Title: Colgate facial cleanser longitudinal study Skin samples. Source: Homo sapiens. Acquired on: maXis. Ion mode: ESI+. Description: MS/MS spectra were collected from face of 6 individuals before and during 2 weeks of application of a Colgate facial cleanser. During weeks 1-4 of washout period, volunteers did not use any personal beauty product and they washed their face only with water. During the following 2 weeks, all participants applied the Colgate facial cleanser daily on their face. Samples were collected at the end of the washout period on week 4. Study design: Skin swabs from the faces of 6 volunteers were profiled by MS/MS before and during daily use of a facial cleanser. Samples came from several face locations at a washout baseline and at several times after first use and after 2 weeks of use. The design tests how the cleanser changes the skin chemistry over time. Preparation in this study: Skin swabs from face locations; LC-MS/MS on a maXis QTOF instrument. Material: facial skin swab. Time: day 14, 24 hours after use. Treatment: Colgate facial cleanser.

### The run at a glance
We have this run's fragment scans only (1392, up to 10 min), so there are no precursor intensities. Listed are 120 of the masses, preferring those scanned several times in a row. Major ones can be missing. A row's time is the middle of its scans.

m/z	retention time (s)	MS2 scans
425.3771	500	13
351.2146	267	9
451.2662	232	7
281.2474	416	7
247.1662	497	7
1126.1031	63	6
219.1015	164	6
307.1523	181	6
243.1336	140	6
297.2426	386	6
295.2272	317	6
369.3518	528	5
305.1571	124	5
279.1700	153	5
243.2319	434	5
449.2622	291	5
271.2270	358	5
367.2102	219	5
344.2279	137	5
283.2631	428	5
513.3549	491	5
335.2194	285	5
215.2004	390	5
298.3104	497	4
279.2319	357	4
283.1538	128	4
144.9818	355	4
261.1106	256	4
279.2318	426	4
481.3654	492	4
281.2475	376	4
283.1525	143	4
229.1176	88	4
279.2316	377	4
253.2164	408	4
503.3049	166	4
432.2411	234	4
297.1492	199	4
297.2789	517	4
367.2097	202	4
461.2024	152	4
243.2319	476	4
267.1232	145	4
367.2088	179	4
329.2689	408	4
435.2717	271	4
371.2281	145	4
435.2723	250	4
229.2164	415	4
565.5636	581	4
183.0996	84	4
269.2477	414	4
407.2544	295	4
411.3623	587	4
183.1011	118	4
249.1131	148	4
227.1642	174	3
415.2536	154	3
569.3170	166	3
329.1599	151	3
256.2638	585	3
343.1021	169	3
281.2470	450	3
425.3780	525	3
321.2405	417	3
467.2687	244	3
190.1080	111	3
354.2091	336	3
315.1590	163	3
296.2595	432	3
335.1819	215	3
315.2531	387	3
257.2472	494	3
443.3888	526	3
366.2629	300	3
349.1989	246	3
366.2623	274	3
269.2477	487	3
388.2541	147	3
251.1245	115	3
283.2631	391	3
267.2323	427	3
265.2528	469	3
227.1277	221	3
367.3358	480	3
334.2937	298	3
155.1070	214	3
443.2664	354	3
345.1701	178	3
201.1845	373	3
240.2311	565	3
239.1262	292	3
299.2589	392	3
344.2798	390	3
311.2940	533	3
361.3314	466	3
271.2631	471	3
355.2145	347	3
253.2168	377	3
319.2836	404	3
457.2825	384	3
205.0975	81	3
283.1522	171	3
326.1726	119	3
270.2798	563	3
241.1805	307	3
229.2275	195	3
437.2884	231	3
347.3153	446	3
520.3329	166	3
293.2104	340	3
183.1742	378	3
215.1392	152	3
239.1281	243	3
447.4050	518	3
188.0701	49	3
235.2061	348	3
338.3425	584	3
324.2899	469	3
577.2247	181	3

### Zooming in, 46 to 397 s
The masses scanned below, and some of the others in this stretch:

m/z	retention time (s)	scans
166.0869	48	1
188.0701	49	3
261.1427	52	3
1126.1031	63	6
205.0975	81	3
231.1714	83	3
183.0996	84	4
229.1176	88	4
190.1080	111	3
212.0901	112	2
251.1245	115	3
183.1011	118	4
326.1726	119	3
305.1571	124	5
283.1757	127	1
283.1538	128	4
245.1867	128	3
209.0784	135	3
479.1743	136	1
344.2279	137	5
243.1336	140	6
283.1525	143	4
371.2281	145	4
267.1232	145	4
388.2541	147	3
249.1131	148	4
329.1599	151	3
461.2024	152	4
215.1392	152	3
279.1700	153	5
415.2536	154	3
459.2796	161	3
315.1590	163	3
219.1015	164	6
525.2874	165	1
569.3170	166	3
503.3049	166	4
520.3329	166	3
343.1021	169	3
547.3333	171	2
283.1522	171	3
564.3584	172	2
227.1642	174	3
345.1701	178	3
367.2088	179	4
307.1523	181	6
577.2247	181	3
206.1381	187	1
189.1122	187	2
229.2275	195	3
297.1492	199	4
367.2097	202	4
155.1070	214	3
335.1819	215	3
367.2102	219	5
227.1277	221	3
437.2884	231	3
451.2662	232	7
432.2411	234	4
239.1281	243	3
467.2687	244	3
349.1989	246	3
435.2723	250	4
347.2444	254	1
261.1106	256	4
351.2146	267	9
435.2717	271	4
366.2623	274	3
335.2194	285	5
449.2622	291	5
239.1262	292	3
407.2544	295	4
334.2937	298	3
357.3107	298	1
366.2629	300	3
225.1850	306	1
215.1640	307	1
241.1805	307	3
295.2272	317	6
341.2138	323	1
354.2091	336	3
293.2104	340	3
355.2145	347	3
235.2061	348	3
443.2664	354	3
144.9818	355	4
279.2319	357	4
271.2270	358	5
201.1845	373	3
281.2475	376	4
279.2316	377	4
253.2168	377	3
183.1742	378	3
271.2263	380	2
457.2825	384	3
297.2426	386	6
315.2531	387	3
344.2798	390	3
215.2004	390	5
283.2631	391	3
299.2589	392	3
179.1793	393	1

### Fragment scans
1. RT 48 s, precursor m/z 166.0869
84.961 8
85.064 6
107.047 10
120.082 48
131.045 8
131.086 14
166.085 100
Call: Ion C9H12NO2+, likely [M+H]+ of C9H11NO2; structure open.
Peaks:
- 166.085 C9H12NO2+ (precursor)
- 120.082 C8H10N+
- 85.064 C5H9O+
Chance of each structure:
- Phenylalanine, NC(Cc1ccccc1)C(=O)O as [M+H]+ 0.34
- Cinnamic acid, O=C(O)C=Cc1ccccc1 as [M+NH4]+ 0.04
- not listed 0.62

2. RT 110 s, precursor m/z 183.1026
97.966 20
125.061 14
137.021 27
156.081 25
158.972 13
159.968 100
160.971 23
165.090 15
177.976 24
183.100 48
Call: Ion formula probably C10H15O3+. A better scan would help confirm this. Some main peaks are unassigned, so the spectrum may be mixed.

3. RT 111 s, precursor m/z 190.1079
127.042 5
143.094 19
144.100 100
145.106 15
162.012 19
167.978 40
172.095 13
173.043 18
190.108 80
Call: Ion formula C8H16NO4+; adduct and structure open. A better scan would help confirm this.

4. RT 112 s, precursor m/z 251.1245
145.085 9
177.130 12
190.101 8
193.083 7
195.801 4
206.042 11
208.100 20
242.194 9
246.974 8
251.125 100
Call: Ion formula probably C12H20NaO4+. A better scan would help confirm this.

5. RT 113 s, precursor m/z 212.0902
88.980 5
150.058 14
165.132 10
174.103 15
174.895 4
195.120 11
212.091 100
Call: Ion formula C8H15NNaO4+; adduct and structure open. This ion alone may not settle the call.

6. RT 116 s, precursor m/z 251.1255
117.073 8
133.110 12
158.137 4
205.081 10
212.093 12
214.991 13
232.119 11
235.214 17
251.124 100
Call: Ion formula probably C12H20NaO4+. A better scan would help confirm this.

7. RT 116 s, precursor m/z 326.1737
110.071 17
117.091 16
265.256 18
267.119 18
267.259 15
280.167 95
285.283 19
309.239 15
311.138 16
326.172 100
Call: Neutral losses: CH2O2 to 280.167. Candidate ion formulas, none certain: C12H28N3O5S+, score 0.11.

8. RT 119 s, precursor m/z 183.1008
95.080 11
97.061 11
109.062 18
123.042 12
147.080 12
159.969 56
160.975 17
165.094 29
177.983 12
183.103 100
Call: Ion formula probably C10H15O3+. Some main peaks are unassigned, so the spectrum may be mixed.

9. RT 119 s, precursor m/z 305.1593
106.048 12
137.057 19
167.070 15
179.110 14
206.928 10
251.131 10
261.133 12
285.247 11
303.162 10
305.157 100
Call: Ion formula probably C12H26NaO7+. This ion alone may not settle the call.

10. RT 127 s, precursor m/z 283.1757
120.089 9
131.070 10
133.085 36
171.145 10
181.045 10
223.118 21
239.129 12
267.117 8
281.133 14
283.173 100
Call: [M+H]+ of C12H26O7; best candidate, uncertain: Hexaethylene glycol, OCCOCCOCCOCCOCCOCCO. A better scan would help confirm this.
Peaks:
- 283.173 C12H27O7+ (precursor)
- 223.118 C9H19O6+
- 133.085 C6H13O3+
- 131.070 C6H11O3+
Chance of each structure for C12H26O7 [M+H]+:
- Hexaethylene glycol, OCCOCCOCCOCCOCCOCCO 0.53
- not listed 0.47

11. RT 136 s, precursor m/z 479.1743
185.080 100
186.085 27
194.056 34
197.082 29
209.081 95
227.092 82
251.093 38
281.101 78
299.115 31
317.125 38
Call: C20H30O13, [M+H]+: Kelampayoside A or an isomer (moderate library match). COc1cc(OC2OC(COC3OCC(O)(CO)C3O)C(O)C(O)C2O)cc(OC)c1OC. (Organic oxygen compounds > Organooxygen compounds).
Peaks:
- 299.115 C14H19O7+
- 281.101 C14H17O6+
- 251.093 C13H15O5+
- 227.092 C11H15O5+
- 209.081 C11H13O4+
- 197.082 C10H13O4+
- 185.080 C9H13O4+

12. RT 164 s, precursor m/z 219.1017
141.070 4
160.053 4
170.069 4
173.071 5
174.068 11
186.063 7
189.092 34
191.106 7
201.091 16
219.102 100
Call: Ion C13H15O3+, likely [M+H]+ of C13H14O3; structure open.
Peaks:
- 219.102 C13H15O3+ (precursor)
- 201.091 C13H13O2+
- 191.106 C12H15O2+
- 189.092 C12H13O2+
- 141.070 C11H9+

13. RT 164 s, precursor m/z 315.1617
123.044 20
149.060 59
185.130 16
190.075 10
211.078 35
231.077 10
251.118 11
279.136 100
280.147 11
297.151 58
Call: Neutral losses: H2O to 297.151.

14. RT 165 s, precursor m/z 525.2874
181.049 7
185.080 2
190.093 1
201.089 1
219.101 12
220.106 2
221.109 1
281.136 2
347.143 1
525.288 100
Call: [M+Na]+ of C22H46O12, probably undecaethylene glycol, OCCOCCOCCOCCOCCOCCOCCOCCOCCOCCOCCO. Likely class: Organooxygen compounds. This ion alone may not settle the call.
Peaks:
- 525.288 C22H46NaO12+ (precursor)
- 219.101 C13H15O3+
- 185.080 C9H13O4+
- 181.049 C9H9O4+

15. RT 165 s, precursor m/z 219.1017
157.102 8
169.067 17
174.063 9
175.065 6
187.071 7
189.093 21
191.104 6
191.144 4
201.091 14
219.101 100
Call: Ion formula C13H15O3+; adduct and structure open. A better scan would help confirm this.

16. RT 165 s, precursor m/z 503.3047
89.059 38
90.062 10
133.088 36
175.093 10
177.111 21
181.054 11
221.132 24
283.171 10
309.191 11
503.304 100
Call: Comes out with scan 14, and together they fit one molecule, C22H46O12, as [M+Na]+ there and [M+H]+ here. [M+H]+ of C22H46O12, probably undecaethylene glycol, OCCOCCOCCOCCOCCOCCOCCOCCOCCOCCOCCO.

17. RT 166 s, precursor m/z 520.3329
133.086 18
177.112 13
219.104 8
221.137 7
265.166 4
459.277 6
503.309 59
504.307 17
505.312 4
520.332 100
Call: Appears at about the same time as scan 14, and together they fit one molecule, C22H46O12, as [M+Na]+ there and [M+NH4]+ here. [M+NH4]+ of C22H46O12, probably undecaethylene glycol, OCCOCCOCCOCCOCCOCCOCCOCCOCCOCCOCCO. Likely class: Organooxygen compounds.
Peaks:
- 520.332 C22H50NO12+ (precursor)
- 503.309 C22H47O12+
- 459.277 C20H43O11+ (piece *OCCOCCOCCOCCOCCOCCOCCOCCOCCOCCO)
- 265.166 C12H25O6+ (piece *CCOCCOCCOCCOCCOCCO)
- 221.137 C10H21O5+ (piece *CCOCCOCCOCCOCCO)
- 177.112 C8H17O4+ (piece *CCOCCOCCOCCO)
- 133.086 C6H13O3+ (piece *CCOCCOCCO)
Chance of each structure for C22H46O12 [M+NH4]+:
- undecaethylene glycol, OCCOCCOCCOCCOCCOCCOCCOCCOCCOCCOCCO 0.80
- not listed 0.20

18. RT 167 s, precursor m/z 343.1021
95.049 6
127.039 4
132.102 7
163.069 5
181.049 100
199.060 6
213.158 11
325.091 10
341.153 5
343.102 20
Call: Ion C15H19O9+, likely [M+H]+ of C15H18O9; structure open.
Peaks:
- 343.102 C15H19O9+ (precursor)
- 325.091 C15H17O8+
- 199.060 C9H11O5+
- 181.049 C9H9O4+
- 127.039 C6H7O3+
- 95.049 C6H7O+
Chance of each structure for C15H18O9 [M+H]+:
- C=CC(=O)OC(OC(=O)C=C)(OC(=O)C=C)C(CO)=C(CO)CO 0.15
- not listed 0.85

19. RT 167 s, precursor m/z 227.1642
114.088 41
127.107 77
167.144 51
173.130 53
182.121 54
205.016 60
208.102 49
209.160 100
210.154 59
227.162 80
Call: Ion formula C13H23O3+; adduct and structure open. A better scan would help confirm this.

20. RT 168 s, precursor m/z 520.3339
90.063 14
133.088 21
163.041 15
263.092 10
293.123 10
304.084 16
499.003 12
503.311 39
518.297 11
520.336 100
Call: Appears at about the same time as scan 14, and together they fit one molecule, C22H46O12, as [M+Na]+ there and [M+NH4]+ here. That would make the ion C22H50NO12+.

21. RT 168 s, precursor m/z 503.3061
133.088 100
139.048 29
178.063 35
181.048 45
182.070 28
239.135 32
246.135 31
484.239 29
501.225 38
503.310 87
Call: Comes out with scan 14, and together they fit one molecule, C22H46O12, as [M+Na]+ there and [M+H]+ here. The ion is then C22H47O12+.

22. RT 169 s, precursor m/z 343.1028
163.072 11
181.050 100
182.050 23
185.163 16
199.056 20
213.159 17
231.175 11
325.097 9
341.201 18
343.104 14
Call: Ion formula probably C15H19O9+. A better scan would help confirm this. Some main peaks are unassigned, so the spectrum may be mixed.

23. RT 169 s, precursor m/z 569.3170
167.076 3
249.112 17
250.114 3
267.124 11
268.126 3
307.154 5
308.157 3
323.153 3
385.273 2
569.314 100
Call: Ion formula probably C24H50NaO13+. This ion alone may not settle the call.
Peaks:
- 569.314 C24H50NaO13+ (precursor)
- 267.124 C14H19O5+

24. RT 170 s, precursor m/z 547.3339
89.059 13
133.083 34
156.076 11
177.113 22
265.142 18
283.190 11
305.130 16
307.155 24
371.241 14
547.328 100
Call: Ion formula C24H51O13+; adduct and structure open. A better scan would help confirm this.

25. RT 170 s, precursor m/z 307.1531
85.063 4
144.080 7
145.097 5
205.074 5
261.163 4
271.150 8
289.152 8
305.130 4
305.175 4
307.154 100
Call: Ion formula C17H23O5+; adduct and structure open. A better scan would help confirm this.

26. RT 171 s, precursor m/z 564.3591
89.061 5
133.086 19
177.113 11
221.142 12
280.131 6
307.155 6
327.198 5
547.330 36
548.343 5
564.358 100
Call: Ion formula probably C24H54NO13+.
Peaks:
- 564.358 C24H54NO13+ (precursor)
- 547.330 C24H51O13+
- 307.155 C17H23O5+
- 280.131 C18H18NO2+
- 177.113 C8H17O4+
- 133.086 C6H13O3+

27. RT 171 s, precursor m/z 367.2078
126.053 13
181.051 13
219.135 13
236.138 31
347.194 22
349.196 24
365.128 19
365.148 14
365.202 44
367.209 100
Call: Ion formula probably C18H32NaO6+. A better scan would help confirm this.

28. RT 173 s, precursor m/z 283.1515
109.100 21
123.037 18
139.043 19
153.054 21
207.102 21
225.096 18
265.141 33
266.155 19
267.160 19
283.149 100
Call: Neutral losses: H2O to 265.141.

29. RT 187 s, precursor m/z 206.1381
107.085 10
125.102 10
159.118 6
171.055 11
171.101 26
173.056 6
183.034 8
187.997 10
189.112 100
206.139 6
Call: Ion C9H20NO4+, likely [M+NH4]+ of C9H16O4; structure open.
Peaks:
- 206.139 C9H20NO4+ (precursor)
- 189.112 C9H17O4+
- 171.101 C9H15O3+
- 107.085 C8H11+
Chance of each structure for C9H16O4 [M+NH4]+:
- Azelaic acid, O=C(O)CCCCCCCC(=O)O 0.28
- Communiol C, CCC(O)C1CC(CC(=O)O)CO1 0.04
- not listed 0.68

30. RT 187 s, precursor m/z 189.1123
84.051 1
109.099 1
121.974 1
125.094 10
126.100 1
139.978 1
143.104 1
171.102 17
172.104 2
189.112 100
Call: Elutes with scan 29, and together they fit one molecule, C9H16O4, as [M+NH4]+ there and [M+H]+ here. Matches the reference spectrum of Azelaic acid. Formula C9H16O4, ion [M+H]+, structure O=C(O)CCCCCCCC(=O)O. Belongs to Lipids and lipid-like molecules / Fatty Acyls.
Peaks:
- 189.112 C9H17O4+ (precursor)
- 171.102 C9H15O3+

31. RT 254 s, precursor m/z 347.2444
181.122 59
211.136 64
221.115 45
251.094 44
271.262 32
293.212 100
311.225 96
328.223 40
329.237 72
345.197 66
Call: Neutral losses: 2 H2O to 311.225, 3 H2O to 293.212.

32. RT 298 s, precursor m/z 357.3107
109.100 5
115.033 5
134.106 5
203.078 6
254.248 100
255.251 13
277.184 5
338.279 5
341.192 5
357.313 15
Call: Ion C20H41N2O3+, likely [M+H]+ of C20H40N2O3; structure open.
Peaks:
- 357.313 C20H41N2O3+ (precursor)
- 254.248 C16H32NO+
- 109.100 C8H13+
Chance of each structure for C20H40N2O3 [M+H]+:
- carboxymethyl-dimethyl-[3-(tridecanoylamino)propyl]azanium, CCCCCCCCCCCCC(=O)NCCC[N+](C)(C)CC(=O)[O-] 0.29
- not listed 0.71

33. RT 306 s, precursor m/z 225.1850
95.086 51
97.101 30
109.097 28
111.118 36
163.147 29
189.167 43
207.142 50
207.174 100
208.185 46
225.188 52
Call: Neutral losses: H2O to 207.174. Small ions: 111.118 C8H15+, 97.101 C7H13+, 95.086 C7H11+.

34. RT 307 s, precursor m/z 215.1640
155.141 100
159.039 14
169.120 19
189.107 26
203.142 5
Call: Ion formula C12H23O3+; adduct and structure open. A better scan would help confirm this. Some main peaks are unassigned, so the spectrum may be mixed.

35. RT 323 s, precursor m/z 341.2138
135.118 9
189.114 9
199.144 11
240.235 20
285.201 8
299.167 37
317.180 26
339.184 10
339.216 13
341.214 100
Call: Ion formula probably C17H34NaO3S+. This ion alone may not settle the call.

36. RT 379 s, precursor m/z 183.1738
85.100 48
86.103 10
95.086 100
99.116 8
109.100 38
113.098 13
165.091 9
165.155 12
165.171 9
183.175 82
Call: Ion formula C12H23O+; adduct and structure open.
Peaks:
- 183.175 C12H23O+ (precursor)
- 109.100 C8H13+
- 99.116 C7H15+
- 95.086 C7H11+
- 85.100 C6H13+
Chance of each structure for C12H24O2 [M+H-H2O]+:
- Dodecanoic acid, CCCCCCCCCCCC(=O)O 0.47
- not listed 0.53

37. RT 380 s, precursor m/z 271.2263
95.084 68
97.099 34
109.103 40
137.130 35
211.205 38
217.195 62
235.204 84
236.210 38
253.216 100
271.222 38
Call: Ion formula C16H31O3+; adduct and structure open.
Peaks:
- 253.216 C16H29O2+
- 235.204 C16H27O+
- 217.195 C16H25+
- 211.205 C14H27O+
- 95.084 C7H11+

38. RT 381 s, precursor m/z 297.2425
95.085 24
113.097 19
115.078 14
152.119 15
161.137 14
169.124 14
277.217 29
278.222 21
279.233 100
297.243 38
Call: Ion formula C18H33O3+; adduct and structure open.
Peaks:
- 297.243 C18H33O3+ (precursor)
- 279.233 C18H31O2+
- 95.085 C7H11+

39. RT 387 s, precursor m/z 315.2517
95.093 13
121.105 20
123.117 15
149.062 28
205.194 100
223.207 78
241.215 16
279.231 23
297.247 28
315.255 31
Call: Probably MG 15:1, C18H34O4, as [M+H]+.
Peaks:
- 279.231 C18H31O2+
- 241.215 C15H29O2+
- 223.207 C15H27O+
- 205.194 C15H25+
- 123.117 C9H15+

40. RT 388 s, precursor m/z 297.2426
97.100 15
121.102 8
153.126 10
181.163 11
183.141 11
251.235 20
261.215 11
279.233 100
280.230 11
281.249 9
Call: Elutes with scan 39, and together they fit one molecule, C18H34O4, as [M+H]+ there and [M+H-H2O]+ here. That would make the ion C18H33O3+.
Peaks:
- 279.233 C18H31O2+
- 251.235 C17H31O+
- 121.102 C9H13+
- 97.100 C7H13+

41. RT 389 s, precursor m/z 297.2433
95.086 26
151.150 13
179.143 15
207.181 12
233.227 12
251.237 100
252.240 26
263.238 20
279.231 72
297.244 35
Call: Appears at about the same time as scan 39, and the two masses fit one molecule, C18H34O4, as [M+H]+ there and [M+H-H2O]+ here. That would make the ion C18H33O3+.
Peaks:
- 297.244 C18H33O3+ (precursor)
- 279.231 C18H31O2+
- 251.237 C17H31O+
- 233.227 C17H29+
- 179.143 C12H19O+
- 95.086 C7H11+

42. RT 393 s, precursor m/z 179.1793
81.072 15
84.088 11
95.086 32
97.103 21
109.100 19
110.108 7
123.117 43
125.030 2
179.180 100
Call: Ion formula C13H23+; adduct and structure open.
Peaks:
- 179.180 C13H23+ (precursor)
- 123.117 C9H15+
- 109.100 C8H13+
- 95.086 C7H11+

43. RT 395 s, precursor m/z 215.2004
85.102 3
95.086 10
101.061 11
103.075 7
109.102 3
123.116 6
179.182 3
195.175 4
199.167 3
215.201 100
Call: Ion formula C13H27O2+; adduct and structure open.
Peaks:
- 215.201 C13H27O2+ (precursor)
- 109.102 C8H13+
- 103.075 C5H11O2+
- 101.061 C5H9O2+
- 95.086 C7H11+
- 85.102 C6H13+
Chance of each structure for C13H26O2 [M+H]+:
- Undecyl acetate, CCCCCCCCCCCOC(C)=O 0.23
- Methyl laurate, CCCCCCCCCCCC(=O)OC 0.03
- not listed 0.74

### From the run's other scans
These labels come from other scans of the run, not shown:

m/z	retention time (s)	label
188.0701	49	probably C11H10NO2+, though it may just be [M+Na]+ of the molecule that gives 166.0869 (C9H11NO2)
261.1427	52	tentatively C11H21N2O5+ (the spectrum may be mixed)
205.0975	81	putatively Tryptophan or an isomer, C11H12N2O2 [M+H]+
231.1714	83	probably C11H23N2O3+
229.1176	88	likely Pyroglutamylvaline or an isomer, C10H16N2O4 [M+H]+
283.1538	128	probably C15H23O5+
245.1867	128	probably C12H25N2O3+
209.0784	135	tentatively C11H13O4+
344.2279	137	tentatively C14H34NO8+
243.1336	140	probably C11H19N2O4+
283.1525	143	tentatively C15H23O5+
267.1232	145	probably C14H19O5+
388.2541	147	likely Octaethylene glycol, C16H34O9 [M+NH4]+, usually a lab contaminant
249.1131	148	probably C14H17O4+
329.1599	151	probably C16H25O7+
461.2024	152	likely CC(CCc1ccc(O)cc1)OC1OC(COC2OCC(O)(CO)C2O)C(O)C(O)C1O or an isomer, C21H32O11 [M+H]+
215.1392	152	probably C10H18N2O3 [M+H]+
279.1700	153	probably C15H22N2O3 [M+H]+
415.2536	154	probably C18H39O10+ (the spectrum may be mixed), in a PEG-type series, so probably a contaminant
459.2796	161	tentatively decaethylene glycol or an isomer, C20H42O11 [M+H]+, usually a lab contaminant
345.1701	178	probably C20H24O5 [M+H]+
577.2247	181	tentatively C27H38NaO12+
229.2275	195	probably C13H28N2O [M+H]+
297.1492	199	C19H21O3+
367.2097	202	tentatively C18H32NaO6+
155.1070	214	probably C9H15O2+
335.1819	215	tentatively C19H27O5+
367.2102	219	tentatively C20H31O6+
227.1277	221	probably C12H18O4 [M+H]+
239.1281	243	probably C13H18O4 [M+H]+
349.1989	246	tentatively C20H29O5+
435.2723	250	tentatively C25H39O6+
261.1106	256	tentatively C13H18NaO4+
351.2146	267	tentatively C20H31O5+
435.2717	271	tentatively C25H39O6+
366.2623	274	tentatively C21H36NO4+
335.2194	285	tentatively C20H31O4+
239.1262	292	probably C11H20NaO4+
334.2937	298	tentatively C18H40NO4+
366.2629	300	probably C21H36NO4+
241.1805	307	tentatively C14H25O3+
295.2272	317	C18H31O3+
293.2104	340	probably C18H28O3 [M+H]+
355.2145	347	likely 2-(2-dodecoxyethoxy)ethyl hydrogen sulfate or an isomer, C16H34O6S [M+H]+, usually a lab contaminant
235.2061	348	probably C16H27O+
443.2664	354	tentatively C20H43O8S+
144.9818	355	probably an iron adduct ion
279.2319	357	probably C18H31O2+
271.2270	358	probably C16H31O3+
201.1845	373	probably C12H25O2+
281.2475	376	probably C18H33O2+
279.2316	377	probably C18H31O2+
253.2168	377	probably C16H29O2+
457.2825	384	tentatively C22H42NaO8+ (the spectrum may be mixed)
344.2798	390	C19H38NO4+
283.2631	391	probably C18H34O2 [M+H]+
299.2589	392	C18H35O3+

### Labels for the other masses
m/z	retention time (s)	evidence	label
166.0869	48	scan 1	probably C9H11NO2 [M+H]+
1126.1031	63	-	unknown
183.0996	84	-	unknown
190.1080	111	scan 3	probably C8H16NO4+
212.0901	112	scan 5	probably C8H15NNaO4+
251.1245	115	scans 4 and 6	tentatively C12H20NaO4+
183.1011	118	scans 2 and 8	tentatively C10H15O3+ (the spectrum may be mixed)
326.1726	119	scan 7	unknown
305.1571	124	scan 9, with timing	probably [M+Na]+ of the molecule that gives 283.1757 (tentatively Hexaethylene glycol), usually a lab contaminant
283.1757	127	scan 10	tentatively Hexaethylene glycol, C12H26O7 [M+H]+, usually a lab contaminant
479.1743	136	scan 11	tentatively Kelampayoside A or an isomer, C20H30O13 [M+H]+
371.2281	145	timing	probably [M+H]+ of the molecule that gives 388.2541 (likely Octaethylene glycol), usually a lab contaminant
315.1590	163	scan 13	unknown
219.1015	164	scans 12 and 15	probably C13H14O3 [M+H]+
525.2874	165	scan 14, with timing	probably [M+Na]+ of the molecule that gives 503.3049 (likely undecaethylene glycol), usually a lab contaminant
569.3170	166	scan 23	tentatively C24H50NaO13+
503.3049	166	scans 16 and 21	likely undecaethylene glycol, C22H46O12 [M+H]+, usually a lab contaminant
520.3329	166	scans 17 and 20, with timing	probably [M+NH4]+ of the molecule that gives 503.3049 (likely undecaethylene glycol), usually a lab contaminant
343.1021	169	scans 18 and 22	probably C15H18O9 [M+H]+
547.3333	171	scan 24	probably C24H51O13+, in a PEG-type series, so probably a contaminant
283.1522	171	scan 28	unknown
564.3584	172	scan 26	tentatively C24H54NO13+
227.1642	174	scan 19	probably C13H23O3+
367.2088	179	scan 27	tentatively C18H32NaO6+
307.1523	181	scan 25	probably C17H23O5+
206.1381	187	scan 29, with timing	probably [M+NH4]+ of the molecule that gives 189.1122 (putatively Azelaic acid)
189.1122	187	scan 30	putatively Azelaic acid, C9H16O4 [M+H]+
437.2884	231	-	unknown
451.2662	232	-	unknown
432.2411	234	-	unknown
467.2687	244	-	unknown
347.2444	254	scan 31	unknown
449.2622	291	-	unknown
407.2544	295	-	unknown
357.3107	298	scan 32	probably C20H40N2O3 [M+H]+
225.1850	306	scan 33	unknown
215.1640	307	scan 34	probably C12H23O3+ (the spectrum may be mixed)
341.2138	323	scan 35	tentatively C17H34NaO3S+
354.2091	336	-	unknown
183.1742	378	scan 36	C12H23O+
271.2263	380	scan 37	C16H31O3+
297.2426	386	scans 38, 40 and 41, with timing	probably [M+H-H2O]+ of the molecule that gives 315.2531 (likely MG 15:1)
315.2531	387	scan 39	likely MG 15:1, C18H34O4 [M+H]+
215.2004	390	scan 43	C13H27O2+
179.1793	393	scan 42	C13H23+

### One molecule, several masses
- At 127 s, 2 masses probably come from one molecule, tentatively Hexaethylene glycol (C12H26O7), usually a lab contaminant: 283.1757 [M+H]+ and 305.1571 [M+Na]+.
- At 147 s, 2 masses probably come from one molecule, likely Octaethylene glycol (C16H34O9), usually a lab contaminant: 388.2541 [M+NH4]+ and 371.2281 [M+H]+.
- At 166 s, 3 masses probably come from one molecule, likely undecaethylene glycol (C22H46O12), usually a lab contaminant: 503.3049 [M+H]+, 525.2874 [M+Na]+ and 520.3329 [M+NH4]+.
- At 187 s, 2 masses probably come from one molecule, putatively Azelaic acid (C9H16O4): 189.1122 [M+H]+ and 206.1381 [M+NH4]+.
- At 387 s, 2 masses probably come from one molecule, likely MG 15:1 (C18H34O4): 315.2531 [M+H]+ and 297.2426 [M+H-H2O]+.